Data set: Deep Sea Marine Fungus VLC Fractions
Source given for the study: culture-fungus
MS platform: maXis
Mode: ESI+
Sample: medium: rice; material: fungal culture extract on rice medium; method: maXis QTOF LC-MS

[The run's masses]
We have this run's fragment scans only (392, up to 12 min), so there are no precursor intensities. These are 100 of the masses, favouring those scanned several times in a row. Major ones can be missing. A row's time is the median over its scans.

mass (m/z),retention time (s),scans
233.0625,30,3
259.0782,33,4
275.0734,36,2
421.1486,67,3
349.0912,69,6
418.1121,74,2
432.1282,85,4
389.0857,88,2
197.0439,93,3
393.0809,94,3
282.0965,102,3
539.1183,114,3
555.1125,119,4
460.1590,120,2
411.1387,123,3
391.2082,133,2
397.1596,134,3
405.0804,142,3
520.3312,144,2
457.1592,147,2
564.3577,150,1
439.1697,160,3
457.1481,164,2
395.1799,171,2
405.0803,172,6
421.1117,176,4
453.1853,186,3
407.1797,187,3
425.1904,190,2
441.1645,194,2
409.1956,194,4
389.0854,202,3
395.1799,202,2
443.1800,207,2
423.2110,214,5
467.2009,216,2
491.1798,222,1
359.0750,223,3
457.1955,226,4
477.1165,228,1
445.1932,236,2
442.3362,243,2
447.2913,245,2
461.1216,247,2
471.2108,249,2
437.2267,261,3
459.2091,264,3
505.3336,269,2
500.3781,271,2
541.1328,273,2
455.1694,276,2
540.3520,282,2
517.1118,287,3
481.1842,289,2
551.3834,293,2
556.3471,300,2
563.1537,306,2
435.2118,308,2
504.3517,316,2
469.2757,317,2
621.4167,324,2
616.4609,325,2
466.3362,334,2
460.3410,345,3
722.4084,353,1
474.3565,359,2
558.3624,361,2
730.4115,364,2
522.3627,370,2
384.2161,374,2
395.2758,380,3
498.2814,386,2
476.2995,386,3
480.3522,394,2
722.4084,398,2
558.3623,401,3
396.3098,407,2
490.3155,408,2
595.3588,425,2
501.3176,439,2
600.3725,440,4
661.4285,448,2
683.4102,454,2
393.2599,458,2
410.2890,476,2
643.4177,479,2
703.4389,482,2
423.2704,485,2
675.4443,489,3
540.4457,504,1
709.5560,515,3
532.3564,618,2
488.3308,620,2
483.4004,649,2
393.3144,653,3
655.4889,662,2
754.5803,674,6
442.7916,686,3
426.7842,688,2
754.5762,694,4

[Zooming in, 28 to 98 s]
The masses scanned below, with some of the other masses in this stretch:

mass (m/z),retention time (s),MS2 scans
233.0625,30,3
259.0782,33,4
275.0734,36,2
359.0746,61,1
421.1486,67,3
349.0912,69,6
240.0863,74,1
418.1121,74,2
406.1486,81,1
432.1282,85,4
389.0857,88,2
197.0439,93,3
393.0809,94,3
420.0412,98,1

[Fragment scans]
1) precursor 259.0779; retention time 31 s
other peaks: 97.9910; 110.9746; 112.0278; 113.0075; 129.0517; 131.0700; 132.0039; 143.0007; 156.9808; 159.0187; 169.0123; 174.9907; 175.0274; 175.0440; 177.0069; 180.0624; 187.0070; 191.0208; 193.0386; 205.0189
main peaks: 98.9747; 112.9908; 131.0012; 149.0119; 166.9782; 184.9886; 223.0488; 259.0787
Small ions: 131.0700 C6H11O3+.

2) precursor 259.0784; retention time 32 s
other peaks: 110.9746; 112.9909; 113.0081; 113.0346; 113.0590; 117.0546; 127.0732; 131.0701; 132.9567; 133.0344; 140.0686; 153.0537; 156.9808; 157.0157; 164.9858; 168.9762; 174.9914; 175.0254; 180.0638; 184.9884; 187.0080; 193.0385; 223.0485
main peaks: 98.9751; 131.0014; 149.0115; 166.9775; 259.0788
Small ions: 153.0537 C8H9O3+, 131.0701 C6H11O3+, 117.0546 C5H9O3+, 113.0590 C6H9O2+, 113.0346 C4H5N2O2+.

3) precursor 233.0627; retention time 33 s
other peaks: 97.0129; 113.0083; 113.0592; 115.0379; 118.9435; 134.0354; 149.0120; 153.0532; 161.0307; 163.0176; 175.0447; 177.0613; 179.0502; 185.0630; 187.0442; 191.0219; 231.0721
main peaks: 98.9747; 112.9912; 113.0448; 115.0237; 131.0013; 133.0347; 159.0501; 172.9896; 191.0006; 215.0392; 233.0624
No confident match or formula.

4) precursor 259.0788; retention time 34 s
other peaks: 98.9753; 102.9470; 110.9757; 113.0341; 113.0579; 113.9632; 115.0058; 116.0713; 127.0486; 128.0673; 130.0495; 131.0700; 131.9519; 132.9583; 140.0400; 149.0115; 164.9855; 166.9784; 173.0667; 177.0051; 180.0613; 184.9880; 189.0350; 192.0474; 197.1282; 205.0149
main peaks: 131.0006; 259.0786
Small ions: 131.0700 C6H11O3+, 130.0495 C5H8NO3+, 113.0341 C4H5N2O2+.

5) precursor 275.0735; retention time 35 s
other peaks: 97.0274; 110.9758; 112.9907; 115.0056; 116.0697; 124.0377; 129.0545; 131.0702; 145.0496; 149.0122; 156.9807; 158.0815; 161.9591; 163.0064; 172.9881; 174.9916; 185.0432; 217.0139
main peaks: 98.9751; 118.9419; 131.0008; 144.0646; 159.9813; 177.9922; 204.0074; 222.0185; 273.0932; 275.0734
Small ions: 144.0646 C6H10NO3+, 131.0702 C6H11O3+, 129.0545 C6H9O3+, 116.0697 C5H10NO2+.

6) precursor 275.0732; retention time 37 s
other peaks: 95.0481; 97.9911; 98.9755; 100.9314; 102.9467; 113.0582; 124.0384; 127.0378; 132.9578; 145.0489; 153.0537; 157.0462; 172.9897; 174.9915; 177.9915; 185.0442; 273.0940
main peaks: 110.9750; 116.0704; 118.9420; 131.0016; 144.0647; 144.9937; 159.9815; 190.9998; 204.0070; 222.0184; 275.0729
Small ions: 153.0537 C8H9O3+, 145.0489 C6H9O4+, 144.0647 C6H10NO3+, 124.0384 C6H6NO2+, 116.0704 C5H10NO2+.

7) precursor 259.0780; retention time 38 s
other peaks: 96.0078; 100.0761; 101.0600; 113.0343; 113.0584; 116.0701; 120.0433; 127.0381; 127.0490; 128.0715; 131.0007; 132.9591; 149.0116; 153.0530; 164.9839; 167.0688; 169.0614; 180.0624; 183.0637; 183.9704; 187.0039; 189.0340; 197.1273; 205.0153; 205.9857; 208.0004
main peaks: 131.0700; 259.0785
Small ions: 131.0700 C6H11O3+, 116.0701 C5H10NO2+, 113.0343 C4H5N2O2+, 96.0078 C4H2NO2+.

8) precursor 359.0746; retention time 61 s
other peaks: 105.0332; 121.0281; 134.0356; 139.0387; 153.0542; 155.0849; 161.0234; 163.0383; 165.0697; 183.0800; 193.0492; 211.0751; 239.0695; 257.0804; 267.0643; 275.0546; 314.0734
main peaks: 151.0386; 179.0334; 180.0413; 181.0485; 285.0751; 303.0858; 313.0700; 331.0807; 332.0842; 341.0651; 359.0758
Ion formula C18H15O8+; adduct and structure open. (p = 1.00).
Assigned peaks:
- 105.0332 C7H5O+
- 121.0281 C7H5O2+
- 139.0387 C7H7O3+
- 151.0386 C8H7O3+
- 153.0542 C8H9O3+
- 155.0849 C12H11+
- 161.0234 C9H5O3+
- 163.0383 C9H7O3+
- 165.0697 C13H9+
- 180.0413 C9H8O4+•
- 183.0800 C13H11O+
- 193.0492 C10H9O4+
- 211.0751 C14H11O2+
- 239.0695 C15H11O3+
- 257.0804 C15H13O4+
- 267.0643 C16H11O4+
- 275.0546 C14H11O6+
- 285.0751 C16H13O5+
- 303.0858 C16H15O6+
- 313.0700 C17H13O6+
- 331.0807 C17H15O7+
- 341.0651 C18H13O7+
- 359.0758 precursor

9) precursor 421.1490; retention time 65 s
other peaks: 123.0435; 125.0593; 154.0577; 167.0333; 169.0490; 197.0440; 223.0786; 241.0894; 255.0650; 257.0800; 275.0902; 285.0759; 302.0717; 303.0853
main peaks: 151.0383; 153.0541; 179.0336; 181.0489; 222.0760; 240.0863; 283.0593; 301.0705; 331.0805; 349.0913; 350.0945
Small ions: 153.0541 C8H9O3+, 125.0593 C7H9O2+. Formula candidates: C22H21N4O5+, score 0.49.

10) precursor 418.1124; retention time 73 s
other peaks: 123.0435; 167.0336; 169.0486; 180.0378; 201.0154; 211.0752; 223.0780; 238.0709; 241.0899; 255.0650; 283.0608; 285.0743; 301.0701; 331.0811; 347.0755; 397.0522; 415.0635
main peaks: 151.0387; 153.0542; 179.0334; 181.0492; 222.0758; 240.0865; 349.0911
Likely calcium adduct ion: CaC14H24N3O9+. (p = 0.59)

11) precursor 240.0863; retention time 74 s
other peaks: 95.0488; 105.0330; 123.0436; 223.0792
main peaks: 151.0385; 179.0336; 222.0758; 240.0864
Tentative composition C11H14NO5+. (p = 0.71).
Assigned peaks:
- 95.0488 C6H7O+
- 105.0330 C7H5O+
- 123.0436 C7H7O2+
- 151.0385 C8H7O3+
- 222.0758 C11H12NO4+
- 240.0864 precursor

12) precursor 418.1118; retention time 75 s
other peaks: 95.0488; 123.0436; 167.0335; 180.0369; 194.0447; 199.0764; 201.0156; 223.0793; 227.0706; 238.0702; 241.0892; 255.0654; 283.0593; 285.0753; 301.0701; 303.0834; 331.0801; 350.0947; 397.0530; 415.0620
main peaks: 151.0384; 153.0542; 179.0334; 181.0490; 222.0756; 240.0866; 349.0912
Likely calcium adduct ion: CaC14H24N3O9+. (p = 0.59)

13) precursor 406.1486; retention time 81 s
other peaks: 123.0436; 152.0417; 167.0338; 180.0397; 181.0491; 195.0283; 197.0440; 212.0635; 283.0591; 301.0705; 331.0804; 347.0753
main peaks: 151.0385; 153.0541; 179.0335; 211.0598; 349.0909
Tentative composition C20H24NO8+. (p = 0.87).
Assigned peaks:
- 123.0436 C7H7O2+
- 151.0385 C8H7O3+
- 153.0541 C8H9O3+
- 167.0338 C8H7O4+
- 195.0283 C9H7O5+
- 197.0440 C9H9O5+
- 211.0598 C10H11O5+
- 301.0705 C16H13O6+
- 331.0804 C17H15O7+
- 347.0753 C17H15O8+
- 349.0909 C17H17O8+

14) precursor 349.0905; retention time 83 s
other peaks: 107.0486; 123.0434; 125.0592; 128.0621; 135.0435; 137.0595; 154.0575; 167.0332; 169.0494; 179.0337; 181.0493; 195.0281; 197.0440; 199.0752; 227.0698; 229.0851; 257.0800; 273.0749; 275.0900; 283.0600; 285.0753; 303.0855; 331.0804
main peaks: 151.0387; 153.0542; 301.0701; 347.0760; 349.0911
Ion formula C17H17O8+; adduct and structure open. (p = 0.99).
Assigned peaks:
- 107.0486 C7H7O+
- 123.0434 C7H7O2+
- 125.0592 C7H9O2+
- 135.0435 C8H7O2+
- 151.0387 C8H7O3+
- 153.0542 C8H9O3+
- 167.0332 C8H7O4+
- 169.0494 C8H9O4+
- 195.0281 C9H7O5+
- 197.0440 C9H9O5+
- 257.0800 C15H13O4+
- 273.0749 C15H13O5+
- 275.0900 C15H15O5+
- 283.0600 C16H11O5+
- 285.0753 C16H13O5+
- 301.0701 C16H13O6+
- 303.0855 C16H15O6+
- 331.0804 C17H15O7+
- 349.0911 precursor

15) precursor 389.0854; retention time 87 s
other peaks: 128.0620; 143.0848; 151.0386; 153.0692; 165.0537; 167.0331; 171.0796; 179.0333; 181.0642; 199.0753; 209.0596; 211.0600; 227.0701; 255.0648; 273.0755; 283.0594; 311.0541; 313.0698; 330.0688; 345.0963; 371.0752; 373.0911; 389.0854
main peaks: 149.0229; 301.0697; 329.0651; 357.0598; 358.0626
Ion formula C19H17O9+; adduct and structure open. (p = 0.99).
Assigned peaks:
- 149.0229 C8H5O3+
- 153.0692 C12H9+
- 165.0537 C9H9O3+
- 167.0331 C8H7O4+
- 171.0796 C12H11O+
- 199.0753 C13H11O2+
- 211.0600 C10H11O5+
- 227.0701 C14H11O3+
- 255.0648 C15H11O4+
- 273.0755 C15H13O5+
- 283.0594 C16H11O5+
- 301.0697 C16H13O6+
- 311.0541 C17H11O6+
- 329.0651 C17H13O7+
- 345.0963 C18H17O7+
- 357.0598 C18H13O8+
- 371.0752 C19H15O8+
- 389.0854 precursor

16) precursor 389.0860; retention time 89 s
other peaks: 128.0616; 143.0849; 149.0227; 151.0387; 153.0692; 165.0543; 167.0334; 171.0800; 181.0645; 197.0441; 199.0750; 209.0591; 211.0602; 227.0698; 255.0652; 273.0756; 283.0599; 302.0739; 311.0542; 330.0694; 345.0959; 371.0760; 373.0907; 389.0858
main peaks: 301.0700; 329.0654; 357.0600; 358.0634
C19H17O9+; most likely C19H16O9 as [M+H]+. No structure assigned. (p = 0.88).
Assigned peaks:
- 143.0849 C11H11+
- 149.0227 C8H5O3+
- 151.0387 C8H7O3+
- 153.0692 C12H9+
- 165.0543 C9H9O3+
- 167.0334 C8H7O4+
- 171.0800 C12H11O+
- 199.0750 C13H11O2+
- 211.0602 C10H11O5+
- 227.0698 C14H11O3+
- 255.0652 C15H11O4+
- 273.0756 C15H13O5+
- 283.0599 C16H11O5+
- 301.0700 C16H13O6+
- 311.0542 C17H11O6+
- 329.0654 C17H13O7+
- 345.0959 C18H17O7+
- 357.0600 C18H13O8+
- 371.0760 C19H15O8+
- 389.0858 precursor

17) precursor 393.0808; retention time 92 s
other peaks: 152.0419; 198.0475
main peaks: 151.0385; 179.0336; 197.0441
Tentative composition C18H17O10+. (p = 0.79).
Assigned peaks:
- 151.0385 C8H7O3+
- 197.0441 C9H9O5+

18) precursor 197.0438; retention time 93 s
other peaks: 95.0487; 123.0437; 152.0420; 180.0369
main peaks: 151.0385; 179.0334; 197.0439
Ion formula C9H9O5+; adduct and structure open. (p = 1.00).
Assigned peaks:
- 123.0437 C7H7O2+
- 151.0385 C8H7O3+
- 197.0439 precursor

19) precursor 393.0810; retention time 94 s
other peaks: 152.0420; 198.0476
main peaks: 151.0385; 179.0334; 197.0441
Tentative composition C18H17O10+. (p = 0.79).
Assigned peaks:
- 151.0385 C8H7O3+
- 197.0441 C9H9O5+

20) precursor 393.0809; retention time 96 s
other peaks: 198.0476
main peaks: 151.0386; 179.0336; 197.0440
Tentative composition C18H17O10+. (p = 0.79).
Assigned peaks:
- 151.0386 C8H7O3+
- 197.0440 C9H9O5+

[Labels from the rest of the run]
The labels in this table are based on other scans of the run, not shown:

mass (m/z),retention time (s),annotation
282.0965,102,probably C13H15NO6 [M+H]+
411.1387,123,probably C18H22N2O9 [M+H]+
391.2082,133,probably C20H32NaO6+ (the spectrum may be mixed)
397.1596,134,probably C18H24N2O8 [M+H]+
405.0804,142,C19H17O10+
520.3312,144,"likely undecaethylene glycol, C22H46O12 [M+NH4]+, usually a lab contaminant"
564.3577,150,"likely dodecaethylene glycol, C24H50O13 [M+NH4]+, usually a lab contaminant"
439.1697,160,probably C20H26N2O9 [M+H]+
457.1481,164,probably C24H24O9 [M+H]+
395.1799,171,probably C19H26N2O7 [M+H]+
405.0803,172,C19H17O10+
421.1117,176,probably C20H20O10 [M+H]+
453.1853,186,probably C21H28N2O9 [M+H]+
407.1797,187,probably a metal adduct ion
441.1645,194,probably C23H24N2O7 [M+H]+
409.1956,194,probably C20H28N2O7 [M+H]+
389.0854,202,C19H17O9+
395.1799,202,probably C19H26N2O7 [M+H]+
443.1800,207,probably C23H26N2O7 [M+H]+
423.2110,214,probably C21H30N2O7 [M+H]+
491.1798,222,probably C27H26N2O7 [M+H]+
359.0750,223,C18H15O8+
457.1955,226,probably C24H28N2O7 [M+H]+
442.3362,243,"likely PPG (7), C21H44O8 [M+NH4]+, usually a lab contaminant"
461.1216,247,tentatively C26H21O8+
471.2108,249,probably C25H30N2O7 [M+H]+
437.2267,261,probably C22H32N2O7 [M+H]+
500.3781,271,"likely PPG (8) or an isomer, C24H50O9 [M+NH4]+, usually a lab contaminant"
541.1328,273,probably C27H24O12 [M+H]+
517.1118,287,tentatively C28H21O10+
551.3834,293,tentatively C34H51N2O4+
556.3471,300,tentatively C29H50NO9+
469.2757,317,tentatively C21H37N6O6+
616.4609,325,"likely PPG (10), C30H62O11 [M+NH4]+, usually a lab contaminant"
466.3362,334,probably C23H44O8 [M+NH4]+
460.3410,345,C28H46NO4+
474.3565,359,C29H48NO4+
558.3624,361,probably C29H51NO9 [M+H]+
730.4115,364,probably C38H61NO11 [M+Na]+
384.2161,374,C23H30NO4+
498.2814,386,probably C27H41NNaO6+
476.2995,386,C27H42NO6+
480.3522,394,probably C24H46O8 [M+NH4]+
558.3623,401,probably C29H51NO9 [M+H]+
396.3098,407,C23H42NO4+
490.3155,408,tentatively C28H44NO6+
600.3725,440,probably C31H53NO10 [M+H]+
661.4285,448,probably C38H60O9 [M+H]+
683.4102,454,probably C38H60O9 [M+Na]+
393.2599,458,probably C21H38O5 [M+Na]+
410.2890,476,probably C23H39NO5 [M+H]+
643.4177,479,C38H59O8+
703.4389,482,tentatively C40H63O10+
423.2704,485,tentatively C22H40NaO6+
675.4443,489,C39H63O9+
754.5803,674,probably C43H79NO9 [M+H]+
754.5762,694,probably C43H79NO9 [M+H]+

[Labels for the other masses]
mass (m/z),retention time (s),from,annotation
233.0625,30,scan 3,not assigned
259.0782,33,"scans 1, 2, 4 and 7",not assigned
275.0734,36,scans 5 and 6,not assigned
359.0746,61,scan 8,C18H15O8+
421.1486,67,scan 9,not assigned
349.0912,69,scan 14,C17H17O8+
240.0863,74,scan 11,tentatively C11H14NO5+
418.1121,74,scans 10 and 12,probably a calcium adduct ion
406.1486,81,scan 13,tentatively C20H24NO8+
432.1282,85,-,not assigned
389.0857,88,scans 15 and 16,probably C19H16O9 [M+H]+
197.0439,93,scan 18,C9H9O5+
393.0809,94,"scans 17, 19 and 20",tentatively C18H17O10+
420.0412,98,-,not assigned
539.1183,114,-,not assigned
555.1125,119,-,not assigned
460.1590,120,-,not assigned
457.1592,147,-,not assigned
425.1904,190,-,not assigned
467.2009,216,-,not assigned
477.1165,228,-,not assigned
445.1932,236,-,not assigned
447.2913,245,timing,"probably [M+Na]+ of the molecule that gives 442.3362 (likely PPG (7)), usually a lab contaminant"
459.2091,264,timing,probably [M+Na]+ of the molecule that gives 437.2267 (C22H32N2O7)
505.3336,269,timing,"probably [M+Na]+ of the molecule that gives 500.3781 (likely PPG (8) or an isomer), usually a lab contaminant"
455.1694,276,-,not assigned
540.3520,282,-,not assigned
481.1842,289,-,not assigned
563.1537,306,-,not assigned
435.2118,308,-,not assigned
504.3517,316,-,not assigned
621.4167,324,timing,"probably [M+Na]+ of the molecule that gives 616.4609 (likely PPG (10)), usually a lab contaminant"
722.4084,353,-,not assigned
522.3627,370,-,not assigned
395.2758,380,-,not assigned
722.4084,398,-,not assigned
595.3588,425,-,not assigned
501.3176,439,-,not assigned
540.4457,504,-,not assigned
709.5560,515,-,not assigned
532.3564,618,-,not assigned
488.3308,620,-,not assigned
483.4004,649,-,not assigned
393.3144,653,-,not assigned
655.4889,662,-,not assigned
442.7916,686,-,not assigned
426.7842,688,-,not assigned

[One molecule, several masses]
- At 243 s, 2 masses probably come from one molecule, likely PPG (7) (C21H44O8), usually a lab contaminant: 442.3362 [M+NH4]+ and 447.2913 [M+Na]+.
- At 261 s, 2 masses probably come from one molecule, C22H32N2O7: 437.2267 [M+H]+ and 459.2091 [M+Na]+.
- At 271 s, 2 masses probably come from one molecule, likely PPG (8) or an isomer (C24H50O9), usually a lab contaminant: 500.3781 [M+NH4]+ and 505.3336 [M+Na]+.
- At 325 s, 2 masses probably come from one molecule, likely PPG (10) (C30H62O11), usually a lab contaminant: 616.4609 [M+NH4]+ and 621.4167 [M+Na]+.